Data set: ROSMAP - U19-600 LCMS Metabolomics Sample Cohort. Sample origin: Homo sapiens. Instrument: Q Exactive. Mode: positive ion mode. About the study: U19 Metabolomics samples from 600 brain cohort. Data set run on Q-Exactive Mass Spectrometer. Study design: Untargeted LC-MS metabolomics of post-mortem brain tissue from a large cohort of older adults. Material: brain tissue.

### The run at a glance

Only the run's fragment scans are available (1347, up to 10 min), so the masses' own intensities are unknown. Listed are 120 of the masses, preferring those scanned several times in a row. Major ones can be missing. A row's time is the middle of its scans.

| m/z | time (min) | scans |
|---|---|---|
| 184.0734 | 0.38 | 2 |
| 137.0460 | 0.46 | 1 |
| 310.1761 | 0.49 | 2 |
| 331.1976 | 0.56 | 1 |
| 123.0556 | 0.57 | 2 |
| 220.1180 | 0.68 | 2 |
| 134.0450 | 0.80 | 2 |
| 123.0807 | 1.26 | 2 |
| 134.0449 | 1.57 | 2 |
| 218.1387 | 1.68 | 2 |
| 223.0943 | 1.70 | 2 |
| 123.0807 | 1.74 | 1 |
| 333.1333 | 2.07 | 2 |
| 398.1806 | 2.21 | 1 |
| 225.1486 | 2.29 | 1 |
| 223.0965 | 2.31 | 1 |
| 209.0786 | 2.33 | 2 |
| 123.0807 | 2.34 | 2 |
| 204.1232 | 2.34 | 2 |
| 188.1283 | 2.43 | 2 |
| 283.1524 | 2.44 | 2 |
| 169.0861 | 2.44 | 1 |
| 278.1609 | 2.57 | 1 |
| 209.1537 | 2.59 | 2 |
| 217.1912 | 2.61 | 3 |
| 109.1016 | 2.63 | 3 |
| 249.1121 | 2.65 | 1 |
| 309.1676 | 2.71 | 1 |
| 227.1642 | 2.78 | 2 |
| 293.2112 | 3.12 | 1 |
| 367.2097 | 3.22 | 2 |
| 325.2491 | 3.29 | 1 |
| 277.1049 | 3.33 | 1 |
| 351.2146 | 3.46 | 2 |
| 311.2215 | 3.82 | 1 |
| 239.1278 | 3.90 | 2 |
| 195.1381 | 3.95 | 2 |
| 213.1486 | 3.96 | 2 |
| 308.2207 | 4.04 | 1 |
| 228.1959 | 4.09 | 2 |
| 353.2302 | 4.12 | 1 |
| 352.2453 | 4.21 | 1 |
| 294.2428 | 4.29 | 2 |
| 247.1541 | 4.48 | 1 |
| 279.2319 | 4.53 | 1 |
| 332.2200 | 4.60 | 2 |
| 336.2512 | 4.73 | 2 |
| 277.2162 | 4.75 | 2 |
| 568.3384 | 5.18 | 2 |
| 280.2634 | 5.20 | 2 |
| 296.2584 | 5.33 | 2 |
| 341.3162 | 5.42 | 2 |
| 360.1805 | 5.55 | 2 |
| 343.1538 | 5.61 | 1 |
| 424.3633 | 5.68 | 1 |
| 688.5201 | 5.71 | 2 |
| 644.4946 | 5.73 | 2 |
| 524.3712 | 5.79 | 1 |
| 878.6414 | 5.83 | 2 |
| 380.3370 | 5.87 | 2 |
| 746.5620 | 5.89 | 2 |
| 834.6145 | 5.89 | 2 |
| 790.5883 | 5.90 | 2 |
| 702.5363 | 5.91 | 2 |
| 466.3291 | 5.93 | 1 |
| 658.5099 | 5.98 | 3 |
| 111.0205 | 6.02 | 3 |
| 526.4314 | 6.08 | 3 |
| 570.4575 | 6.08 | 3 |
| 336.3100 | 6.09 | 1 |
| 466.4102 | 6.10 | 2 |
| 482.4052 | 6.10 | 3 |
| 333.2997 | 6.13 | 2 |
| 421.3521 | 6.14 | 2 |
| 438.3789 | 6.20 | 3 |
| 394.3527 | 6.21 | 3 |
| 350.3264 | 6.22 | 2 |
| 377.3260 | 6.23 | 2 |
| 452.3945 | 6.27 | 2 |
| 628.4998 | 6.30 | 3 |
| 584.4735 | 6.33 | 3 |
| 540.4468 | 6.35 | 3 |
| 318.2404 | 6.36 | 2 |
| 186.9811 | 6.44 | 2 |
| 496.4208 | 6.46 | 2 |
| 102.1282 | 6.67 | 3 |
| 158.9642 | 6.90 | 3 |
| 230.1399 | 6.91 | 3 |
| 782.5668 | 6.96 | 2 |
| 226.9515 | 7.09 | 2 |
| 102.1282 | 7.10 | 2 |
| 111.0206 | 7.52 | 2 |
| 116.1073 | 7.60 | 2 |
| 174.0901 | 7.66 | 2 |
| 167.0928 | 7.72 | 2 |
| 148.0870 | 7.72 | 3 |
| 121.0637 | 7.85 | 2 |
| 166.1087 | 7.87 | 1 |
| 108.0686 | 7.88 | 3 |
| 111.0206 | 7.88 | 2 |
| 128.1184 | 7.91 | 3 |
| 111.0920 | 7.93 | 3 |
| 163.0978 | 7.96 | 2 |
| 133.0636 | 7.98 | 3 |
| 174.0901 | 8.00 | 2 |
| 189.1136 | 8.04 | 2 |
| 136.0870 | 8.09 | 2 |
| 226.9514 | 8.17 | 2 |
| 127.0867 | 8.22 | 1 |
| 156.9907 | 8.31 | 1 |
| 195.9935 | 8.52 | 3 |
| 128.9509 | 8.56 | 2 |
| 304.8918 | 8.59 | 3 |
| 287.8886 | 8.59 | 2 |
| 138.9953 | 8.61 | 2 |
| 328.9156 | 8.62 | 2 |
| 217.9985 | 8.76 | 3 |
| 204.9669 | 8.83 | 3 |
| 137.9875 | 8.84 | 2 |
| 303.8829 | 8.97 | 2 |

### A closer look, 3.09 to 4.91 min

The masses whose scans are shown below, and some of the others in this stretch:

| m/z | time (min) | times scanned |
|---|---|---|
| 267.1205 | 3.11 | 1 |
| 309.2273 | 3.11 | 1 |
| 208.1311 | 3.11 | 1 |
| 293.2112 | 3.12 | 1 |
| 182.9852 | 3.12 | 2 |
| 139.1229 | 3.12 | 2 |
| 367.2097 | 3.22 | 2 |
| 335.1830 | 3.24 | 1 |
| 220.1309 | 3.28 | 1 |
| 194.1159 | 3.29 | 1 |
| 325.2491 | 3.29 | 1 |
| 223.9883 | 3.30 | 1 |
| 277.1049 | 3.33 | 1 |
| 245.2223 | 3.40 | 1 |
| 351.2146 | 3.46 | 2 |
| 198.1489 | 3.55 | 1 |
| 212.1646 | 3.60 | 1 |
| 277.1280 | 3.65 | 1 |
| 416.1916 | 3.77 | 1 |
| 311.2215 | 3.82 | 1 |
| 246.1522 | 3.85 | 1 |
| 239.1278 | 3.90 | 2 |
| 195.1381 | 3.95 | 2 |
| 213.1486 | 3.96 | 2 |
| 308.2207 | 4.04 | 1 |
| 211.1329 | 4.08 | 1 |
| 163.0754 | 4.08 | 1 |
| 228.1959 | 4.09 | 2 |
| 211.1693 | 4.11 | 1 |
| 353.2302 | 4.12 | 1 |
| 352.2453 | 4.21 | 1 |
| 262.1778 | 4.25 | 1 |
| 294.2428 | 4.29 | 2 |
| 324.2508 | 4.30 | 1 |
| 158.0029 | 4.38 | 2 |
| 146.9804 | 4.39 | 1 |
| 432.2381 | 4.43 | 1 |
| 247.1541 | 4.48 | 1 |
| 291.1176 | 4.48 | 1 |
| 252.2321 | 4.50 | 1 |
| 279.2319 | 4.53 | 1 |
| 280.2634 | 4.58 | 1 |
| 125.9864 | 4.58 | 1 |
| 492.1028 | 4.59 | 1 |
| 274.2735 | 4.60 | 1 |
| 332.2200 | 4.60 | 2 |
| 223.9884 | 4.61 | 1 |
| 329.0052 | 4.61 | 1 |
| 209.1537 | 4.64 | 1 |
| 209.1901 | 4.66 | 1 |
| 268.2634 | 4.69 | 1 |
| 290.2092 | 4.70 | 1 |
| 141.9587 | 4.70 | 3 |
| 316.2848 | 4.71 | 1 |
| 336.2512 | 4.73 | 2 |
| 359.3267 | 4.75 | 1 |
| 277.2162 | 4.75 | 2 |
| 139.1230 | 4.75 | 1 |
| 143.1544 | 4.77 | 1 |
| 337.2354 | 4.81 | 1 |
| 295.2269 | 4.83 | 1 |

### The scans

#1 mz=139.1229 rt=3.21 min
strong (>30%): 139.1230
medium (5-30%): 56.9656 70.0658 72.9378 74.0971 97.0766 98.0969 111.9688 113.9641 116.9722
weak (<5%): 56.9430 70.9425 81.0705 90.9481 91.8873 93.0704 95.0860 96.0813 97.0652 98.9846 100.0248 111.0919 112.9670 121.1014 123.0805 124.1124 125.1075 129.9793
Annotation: Ion formula probably C8H15N2+. The call may need more than this one scan.

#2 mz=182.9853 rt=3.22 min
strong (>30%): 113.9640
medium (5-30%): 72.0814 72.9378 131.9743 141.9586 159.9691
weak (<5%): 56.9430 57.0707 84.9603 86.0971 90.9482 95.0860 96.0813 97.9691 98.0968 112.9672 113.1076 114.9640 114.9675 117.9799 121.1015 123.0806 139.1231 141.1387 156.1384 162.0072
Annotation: Reads as inorganic or metal-containing ion. Estimated probability 0.80.

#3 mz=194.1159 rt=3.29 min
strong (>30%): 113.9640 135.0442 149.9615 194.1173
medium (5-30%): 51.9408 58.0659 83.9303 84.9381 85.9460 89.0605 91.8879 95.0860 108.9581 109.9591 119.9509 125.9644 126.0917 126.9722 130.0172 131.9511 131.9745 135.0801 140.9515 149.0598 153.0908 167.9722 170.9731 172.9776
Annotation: Reads as inorganic or metal-containing ion. This scan alone may not settle the call. Estimated probability 0.77.

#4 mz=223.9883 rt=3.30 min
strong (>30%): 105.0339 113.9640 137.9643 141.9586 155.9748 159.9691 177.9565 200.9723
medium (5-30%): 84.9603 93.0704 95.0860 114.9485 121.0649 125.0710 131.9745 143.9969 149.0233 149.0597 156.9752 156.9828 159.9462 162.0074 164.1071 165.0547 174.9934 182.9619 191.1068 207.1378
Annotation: Reads as inorganic or metal-containing ion. Estimated probability 0.80.

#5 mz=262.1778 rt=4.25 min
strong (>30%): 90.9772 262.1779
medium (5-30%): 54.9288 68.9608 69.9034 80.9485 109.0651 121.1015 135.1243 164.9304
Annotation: Reads as inorganic or metal-containing ion. This scan alone may not settle the call. Estimated probability 0.78.

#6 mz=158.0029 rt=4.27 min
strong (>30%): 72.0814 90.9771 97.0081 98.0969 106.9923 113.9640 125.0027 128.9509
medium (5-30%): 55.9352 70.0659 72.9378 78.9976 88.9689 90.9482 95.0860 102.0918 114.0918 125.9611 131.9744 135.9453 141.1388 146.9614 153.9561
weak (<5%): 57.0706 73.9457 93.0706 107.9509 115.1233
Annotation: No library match. No confident formula.

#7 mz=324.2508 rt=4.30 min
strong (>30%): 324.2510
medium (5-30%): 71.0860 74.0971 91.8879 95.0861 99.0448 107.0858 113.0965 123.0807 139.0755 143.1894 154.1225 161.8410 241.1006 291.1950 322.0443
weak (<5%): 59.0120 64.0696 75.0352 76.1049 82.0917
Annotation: Ion formula probably C17H35NNaO3+. Another ion of the same compound would help confirm this. Estimated probability 0.82.
Annotated peaks:
m/z 59.0120 C2H3O2+
m/z 71.0860 C5H11+
m/z 74.0971 C4H12N+
m/z 95.0861 C7H11+
m/z 99.0448 C5H7O2+
m/z 107.0858 C8H11+
m/z 113.0965 C7H13O+
m/z 123.0807 C8H11O+
m/z 139.0755 C8H11O2+
m/z 154.1225 C9H16NO+
m/z 324.2510 C17H35NNaO3+ (precursor)

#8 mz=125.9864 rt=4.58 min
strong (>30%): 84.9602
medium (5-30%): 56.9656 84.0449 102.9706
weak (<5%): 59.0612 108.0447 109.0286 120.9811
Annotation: Reads as calcium adduct ion (CaC3H4NO2+). Estimated probability 0.65.

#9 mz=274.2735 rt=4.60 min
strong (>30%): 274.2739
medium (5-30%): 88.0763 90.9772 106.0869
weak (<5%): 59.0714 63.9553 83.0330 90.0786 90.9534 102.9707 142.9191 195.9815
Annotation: Ion formula C16H36NO2+; adduct and structure open. This scan alone may not settle the call.

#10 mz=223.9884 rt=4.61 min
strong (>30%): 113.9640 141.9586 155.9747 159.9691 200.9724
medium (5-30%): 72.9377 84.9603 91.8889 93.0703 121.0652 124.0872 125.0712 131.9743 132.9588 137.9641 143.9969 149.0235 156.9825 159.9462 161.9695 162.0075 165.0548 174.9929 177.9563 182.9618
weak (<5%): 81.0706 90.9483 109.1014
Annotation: Reads as inorganic or metal-containing ion. Estimated probability 0.80.

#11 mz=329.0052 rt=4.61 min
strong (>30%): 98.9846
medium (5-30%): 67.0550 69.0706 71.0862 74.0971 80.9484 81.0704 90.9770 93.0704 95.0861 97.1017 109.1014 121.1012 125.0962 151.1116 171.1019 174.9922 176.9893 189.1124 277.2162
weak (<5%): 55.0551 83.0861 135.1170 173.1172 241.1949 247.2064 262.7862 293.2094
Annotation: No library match. No confident formula. Small ions: 125.0962 C8H13O+, 121.1012 C9H13+, 109.1014 C8H13+, 97.1017 C7H13+, 95.0861 C7H11+, 93.0704 C7H9+, 81.0704 C6H9+, 74.0971 C4H12N+, 71.0862 C5H11+.

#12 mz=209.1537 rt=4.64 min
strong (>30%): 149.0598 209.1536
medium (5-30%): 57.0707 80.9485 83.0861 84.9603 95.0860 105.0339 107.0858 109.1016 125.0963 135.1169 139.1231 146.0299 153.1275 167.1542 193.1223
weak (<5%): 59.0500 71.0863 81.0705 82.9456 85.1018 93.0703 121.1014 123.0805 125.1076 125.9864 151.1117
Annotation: Ion formula probably C13H21O2+.

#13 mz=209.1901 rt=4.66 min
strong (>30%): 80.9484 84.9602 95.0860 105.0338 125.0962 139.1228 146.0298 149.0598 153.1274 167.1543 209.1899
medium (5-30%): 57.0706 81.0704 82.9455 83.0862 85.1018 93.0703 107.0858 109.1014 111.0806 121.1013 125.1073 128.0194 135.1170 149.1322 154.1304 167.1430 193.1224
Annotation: Ion formula C14H25O+; adduct and structure open. Estimated probability 1.00.
Annotated peaks:
m/z 57.0706 C4H9+ loss of C10H16O
m/z 81.0704 C6H9+ loss of C8H16O
m/z 83.0862 C6H11+ loss of C8H14O
m/z 85.1018 C6H13+ loss of C8H12O
m/z 93.0703 C7H9+ loss of C7H16O
m/z 95.0860 C7H11+ loss of C7H14O
m/z 107.0858 C8H11+ loss of C6H14O
m/z 109.1014 C8H13+ loss of C6H12O
m/z 111.0806 C7H11O+ loss of C7H14
m/z 121.1013 C9H13+ loss of C5H12O
m/z 125.0962 C8H13O+ loss of C6H12
m/z 135.1170 C10H15+ loss of C4H10O
m/z 149.1322 C11H17+ loss of C3H8O
m/z 153.1274 C10H17O+ loss of C4H8
m/z 167.1430 C11H19O+ loss of C3H6
m/z 209.1899 C14H25O+ (precursor)

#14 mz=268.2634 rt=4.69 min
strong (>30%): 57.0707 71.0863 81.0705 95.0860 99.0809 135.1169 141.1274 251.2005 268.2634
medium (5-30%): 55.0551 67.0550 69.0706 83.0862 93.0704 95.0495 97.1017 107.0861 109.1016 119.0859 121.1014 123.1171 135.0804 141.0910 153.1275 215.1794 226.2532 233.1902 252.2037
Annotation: Ion formula probably C17H34NO+. Estimated probability 0.85.
Annotated peaks:
m/z 55.0551 C4H7+
m/z 57.0707 C4H9+
m/z 67.0550 C5H7+
m/z 69.0706 C5H9+ loss of C12H25NO
m/z 71.0863 C5H11+ loss of C12H23NO
m/z 81.0705 C6H9+ loss of C11H25NO
m/z 83.0862 C6H11+ loss of C11H23NO
m/z 93.0704 C7H9+
m/z 95.0495 C6H7O+
m/z 95.0860 C7H11+ loss of C10H23NO
m/z 97.1017 C7H13+ loss of C10H21NO
m/z 99.0809 C6H11O+ loss of C11H23N
m/z 107.0861 C8H11+
m/z 109.1016 C8H13+ loss of C9H21NO
m/z 119.0859 C9H11+
m/z 121.1014 C9H13+
m/z 123.1171 C9H15+ loss of C8H19NO
m/z 135.1169 C10H15+
m/z 141.1274 C9H17O+ loss of C8H17N
m/z 153.1275 C10H17O+ loss of C7H17N
m/z 226.2532 C15H32N+ loss of C2H2O
m/z 268.2634 C17H34NO+ (precursor)

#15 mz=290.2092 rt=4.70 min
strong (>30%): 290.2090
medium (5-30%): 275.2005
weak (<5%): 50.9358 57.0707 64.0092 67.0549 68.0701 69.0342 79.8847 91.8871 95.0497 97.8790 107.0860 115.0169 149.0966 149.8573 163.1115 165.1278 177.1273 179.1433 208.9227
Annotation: Ion formula probably C16H29NNaO2+. This scan alone may not settle the call.

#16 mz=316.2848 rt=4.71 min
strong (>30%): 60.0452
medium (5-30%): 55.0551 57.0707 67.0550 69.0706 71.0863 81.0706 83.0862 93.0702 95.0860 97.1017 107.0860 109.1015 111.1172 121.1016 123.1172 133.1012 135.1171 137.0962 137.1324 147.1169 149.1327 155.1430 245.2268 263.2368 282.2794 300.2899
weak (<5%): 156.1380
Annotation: C18H38NO3+; most likely C18H37NO3 as [M+H]+. No structure assigned. Estimated probability 0.81.
Annotated peaks:
m/z 55.0551 C4H7+
m/z 57.0707 C4H9+
m/z 60.0452 C2H6NO+
m/z 67.0550 C5H7+
m/z 69.0706 C5H9+
m/z 71.0863 C5H11+
m/z 81.0706 C6H9+
m/z 83.0862 C6H11+
m/z 93.0702 C7H9+
m/z 95.0860 C7H11+
m/z 97.1017 C7H13+
m/z 107.0860 C8H11+
m/z 109.1015 C8H13+
m/z 111.1172 C8H15+
m/z 121.1016 C9H13+
m/z 123.1172 C9H15+
m/z 133.1012 C10H13+
m/z 135.1171 C10H15+
m/z 137.0962 C9H13O+
m/z 137.1324 C10H17+
m/z 147.1169 C11H15+
m/z 149.1327 C11H17+
m/z 155.1430 C10H19O+ loss of C8H19NO2
m/z 156.1380 C9H18NO+ loss of C9H20O2
m/z 245.2268 C18H29+
m/z 263.2368 C18H31O+ loss of 2 H2O + NH3

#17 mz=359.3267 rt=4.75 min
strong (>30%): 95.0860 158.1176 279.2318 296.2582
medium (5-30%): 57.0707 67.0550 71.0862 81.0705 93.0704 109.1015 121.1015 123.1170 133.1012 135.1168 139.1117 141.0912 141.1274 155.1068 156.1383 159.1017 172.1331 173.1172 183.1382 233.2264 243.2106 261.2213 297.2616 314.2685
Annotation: Ion formula probably C20H43N2O3+. Estimated probability 0.67.
Annotated peaks:
m/z 57.0707 C4H9+
m/z 67.0550 C5H7+
m/z 71.0862 C5H11+
m/z 81.0705 C6H9+
m/z 93.0704 C7H9+
m/z 95.0860 C7H11+
m/z 109.1015 C8H13+
m/z 121.1015 C9H13+
m/z 123.1170 C9H15+
m/z 133.1012 C10H13+
m/z 135.1168 C10H15+
m/z 139.1117 C9H15O+
m/z 141.0912 C8H13O2+
m/z 141.1274 C9H17O+
m/z 155.1068 C9H15O2+
m/z 156.1383 C9H18NO+
m/z 158.1176 C8H16NO2+
m/z 159.1017 C8H15O3+
m/z 172.1331 C9H18NO2+ loss of C11H25NO
m/z 173.1172 C9H17O3+ loss of C11H26N2
m/z 183.1382 C11H19O2+
m/z 233.2264 C17H29+
m/z 296.2582 C18H34NO2+

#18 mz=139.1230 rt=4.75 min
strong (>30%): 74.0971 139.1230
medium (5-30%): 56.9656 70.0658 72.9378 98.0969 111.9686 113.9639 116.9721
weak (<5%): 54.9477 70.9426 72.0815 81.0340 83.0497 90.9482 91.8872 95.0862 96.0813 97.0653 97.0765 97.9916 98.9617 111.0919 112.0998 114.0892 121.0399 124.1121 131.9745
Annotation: Ion formula probably C8H15N2+. The call may need more than this one scan. Estimated probability 0.73.
Annotated peaks:
m/z 70.0658 C4H8N+ loss of C4H7N
m/z 72.0815 C4H10N+ loss of C4H5N
m/z 74.0971 C4H12N+ loss of C4H3N
m/z 95.0862 C7H11+ loss of CH4N2
m/z 96.0813 C6H10N+ loss of C2H5N
m/z 97.0765 C5H9N2+ loss of C3H6
m/z 98.0969 C6H12N+ loss of C2H3N
m/z 111.0919 C6H11N2+ loss of C2H4
m/z 139.1230 C8H15N2+ (precursor)

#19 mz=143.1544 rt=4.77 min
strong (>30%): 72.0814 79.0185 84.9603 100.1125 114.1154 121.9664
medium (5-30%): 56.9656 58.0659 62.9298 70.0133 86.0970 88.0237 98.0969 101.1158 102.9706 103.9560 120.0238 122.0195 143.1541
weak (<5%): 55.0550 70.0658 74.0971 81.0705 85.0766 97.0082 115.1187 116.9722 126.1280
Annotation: C8H19N2+; most likely C8H18N2 as [M+H]+. No structure assigned. Much of the strong signal is not assigned to this ion.

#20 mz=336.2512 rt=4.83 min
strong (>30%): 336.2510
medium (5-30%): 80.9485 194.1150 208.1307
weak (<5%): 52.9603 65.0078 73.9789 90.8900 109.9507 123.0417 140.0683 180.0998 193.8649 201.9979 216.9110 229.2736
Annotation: Ion formula probably C18H35NNaO3+.

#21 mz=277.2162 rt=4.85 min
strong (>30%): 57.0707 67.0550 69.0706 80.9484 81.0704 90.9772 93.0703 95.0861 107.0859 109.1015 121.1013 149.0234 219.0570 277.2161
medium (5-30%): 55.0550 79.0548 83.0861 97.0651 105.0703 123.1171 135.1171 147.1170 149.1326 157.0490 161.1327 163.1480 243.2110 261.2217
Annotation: Ion formula C18H29O2+; adduct and structure open. Estimated probability 1.00.
Annotated peaks:
m/z 55.0550 C4H7+
m/z 57.0707 C4H9+
m/z 67.0550 C5H7+
m/z 69.0706 C5H9+
m/z 79.0548 C6H7+ loss of C12H22O2
m/z 81.0704 C6H9+ loss of C12H20O2
m/z 83.0861 C6H11+ loss of C12H18O2
m/z 93.0703 C7H9+ loss of C11H20O2
m/z 95.0861 C7H11+ loss of C11H18O2
m/z 97.0651 C6H9O+ loss of C12H20O
m/z 105.0703 C8H9+ loss of C10H20O2
m/z 107.0859 C8H11+ loss of C10H18O2
m/z 109.1015 C8H13+ loss of C10H16O2
m/z 121.1013 C9H13+ loss of C9H16O2
m/z 123.1171 C9H15+ loss of C9H14O2
m/z 135.1171 C10H15+ loss of C8H14O2
m/z 147.1170 C11H15+ loss of C7H14O2
m/z 149.1326 C11H17+ loss of C7H12O2
m/z 161.1327 C12H17+ loss of C6H12O2
m/z 163.1480 C12H19+ loss of C6H10O2
m/z 277.2161 C18H29O2+ (precursor)

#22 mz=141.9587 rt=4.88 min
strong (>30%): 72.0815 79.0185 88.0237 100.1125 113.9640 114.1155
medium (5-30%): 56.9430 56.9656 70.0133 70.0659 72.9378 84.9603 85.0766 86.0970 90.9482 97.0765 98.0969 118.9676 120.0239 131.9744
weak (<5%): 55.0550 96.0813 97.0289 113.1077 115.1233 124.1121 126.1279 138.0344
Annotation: Reads as iron adduct ion (FeC3H4NO2+). This scan alone may not settle the call. Estimated probability 0.95.

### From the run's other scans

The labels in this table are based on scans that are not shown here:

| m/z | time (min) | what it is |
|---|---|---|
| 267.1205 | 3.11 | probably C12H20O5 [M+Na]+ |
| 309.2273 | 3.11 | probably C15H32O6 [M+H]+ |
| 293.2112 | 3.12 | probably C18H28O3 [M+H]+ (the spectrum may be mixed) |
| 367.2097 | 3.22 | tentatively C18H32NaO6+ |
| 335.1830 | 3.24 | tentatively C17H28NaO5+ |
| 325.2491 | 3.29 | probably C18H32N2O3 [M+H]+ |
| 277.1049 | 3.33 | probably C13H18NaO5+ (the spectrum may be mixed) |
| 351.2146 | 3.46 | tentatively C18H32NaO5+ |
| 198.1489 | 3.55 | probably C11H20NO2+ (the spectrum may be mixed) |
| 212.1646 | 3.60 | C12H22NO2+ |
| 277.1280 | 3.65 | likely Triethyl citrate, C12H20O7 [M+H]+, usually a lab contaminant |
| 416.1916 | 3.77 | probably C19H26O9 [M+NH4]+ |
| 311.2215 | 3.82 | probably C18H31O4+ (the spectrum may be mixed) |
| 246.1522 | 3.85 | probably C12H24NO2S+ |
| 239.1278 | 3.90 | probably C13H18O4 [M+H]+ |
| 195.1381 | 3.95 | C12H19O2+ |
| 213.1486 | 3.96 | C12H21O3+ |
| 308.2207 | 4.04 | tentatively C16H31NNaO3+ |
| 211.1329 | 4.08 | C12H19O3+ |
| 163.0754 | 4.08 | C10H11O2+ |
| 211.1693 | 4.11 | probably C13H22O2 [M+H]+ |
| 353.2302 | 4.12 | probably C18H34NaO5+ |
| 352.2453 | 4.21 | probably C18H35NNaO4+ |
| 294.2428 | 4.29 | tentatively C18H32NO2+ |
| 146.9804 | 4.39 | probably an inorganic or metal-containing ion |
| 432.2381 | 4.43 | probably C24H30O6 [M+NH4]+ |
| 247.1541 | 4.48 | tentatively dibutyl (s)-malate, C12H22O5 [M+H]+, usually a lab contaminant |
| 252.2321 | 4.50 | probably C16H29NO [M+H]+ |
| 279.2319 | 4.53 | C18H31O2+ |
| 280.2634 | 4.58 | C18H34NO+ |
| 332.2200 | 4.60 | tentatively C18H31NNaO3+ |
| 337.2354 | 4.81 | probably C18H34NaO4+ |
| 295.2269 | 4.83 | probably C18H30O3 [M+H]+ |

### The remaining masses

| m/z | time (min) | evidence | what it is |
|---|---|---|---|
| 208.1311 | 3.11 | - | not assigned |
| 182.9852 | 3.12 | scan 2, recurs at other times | probably an inorganic or metal-containing ion (perhaps background, or a peak's tail) |
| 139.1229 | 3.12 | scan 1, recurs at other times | tentatively C8H15N2+ (perhaps background, or a peak's tail) |
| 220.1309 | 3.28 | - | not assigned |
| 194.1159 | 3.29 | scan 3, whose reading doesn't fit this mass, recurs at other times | not assigned (perhaps background, or a peak's tail) |
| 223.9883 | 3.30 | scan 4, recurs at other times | probably an inorganic or metal-containing ion (perhaps background, or a peak's tail) |
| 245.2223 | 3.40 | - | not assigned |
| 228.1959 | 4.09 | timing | probably [M+NH4]+ of the molecule that gives 211.1693 (C13H22O2) |
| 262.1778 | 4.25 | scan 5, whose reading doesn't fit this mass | not assigned |
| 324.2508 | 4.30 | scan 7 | tentatively C17H35NNaO3+ |
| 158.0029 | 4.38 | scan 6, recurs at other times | not assigned (perhaps background, or a peak's tail) |
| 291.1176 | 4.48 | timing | probably [M+2Na-H]+ of the molecule that gives 247.1541 (tentatively dibutyl (s)-malate), usually a lab contaminant |
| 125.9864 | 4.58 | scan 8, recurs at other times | probably a calcium adduct ion (perhaps background, or a peak's tail) |
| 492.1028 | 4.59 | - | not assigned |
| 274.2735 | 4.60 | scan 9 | probably C16H36NO2+ |
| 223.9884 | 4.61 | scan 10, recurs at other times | probably an inorganic or metal-containing ion (perhaps background, or a peak's tail) |
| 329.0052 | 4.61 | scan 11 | not assigned |
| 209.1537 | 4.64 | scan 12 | tentatively C13H21O2+ |
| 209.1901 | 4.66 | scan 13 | C14H25O+ |
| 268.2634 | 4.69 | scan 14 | tentatively C17H34NO+ |
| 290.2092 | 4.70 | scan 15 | tentatively C16H29NNaO2+ |
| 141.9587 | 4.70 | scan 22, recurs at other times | probably an iron adduct ion (perhaps background, or a peak's tail) |
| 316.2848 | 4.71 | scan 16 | probably C18H37NO3 [M+H]+ |
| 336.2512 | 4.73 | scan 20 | tentatively C18H35NNaO3+ |
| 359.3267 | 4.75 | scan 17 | tentatively C20H43N2O3+ |
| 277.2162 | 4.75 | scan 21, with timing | probably [M+H-H2O]+ of the molecule that gives 295.2269 (C18H30O3) |
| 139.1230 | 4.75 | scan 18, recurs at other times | tentatively C8H15N2+ (perhaps background, or a peak's tail) |
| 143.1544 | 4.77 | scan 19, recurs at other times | probably C8H18N2 [M+H]+ (the spectrum may be mixed) (perhaps background, or a peak's tail) |

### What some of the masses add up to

- At 4.11 min, 2 masses probably come from one molecule, C13H22O2: 211.1693 [M+H]+ and 228.1959 [M+NH4]+.
- At 4.48 min, 2 masses probably come from one molecule, tentatively dibutyl (s)-malate (C12H22O5), usually a lab contaminant: 247.1541 [M+H]+ and 291.1176 [M+2Na-H]+.
- At 4.83 min, 2 masses probably come from one molecule, C18H30O3: 295.2269 [M+H]+ and 277.2162 [M+H-H2O]+.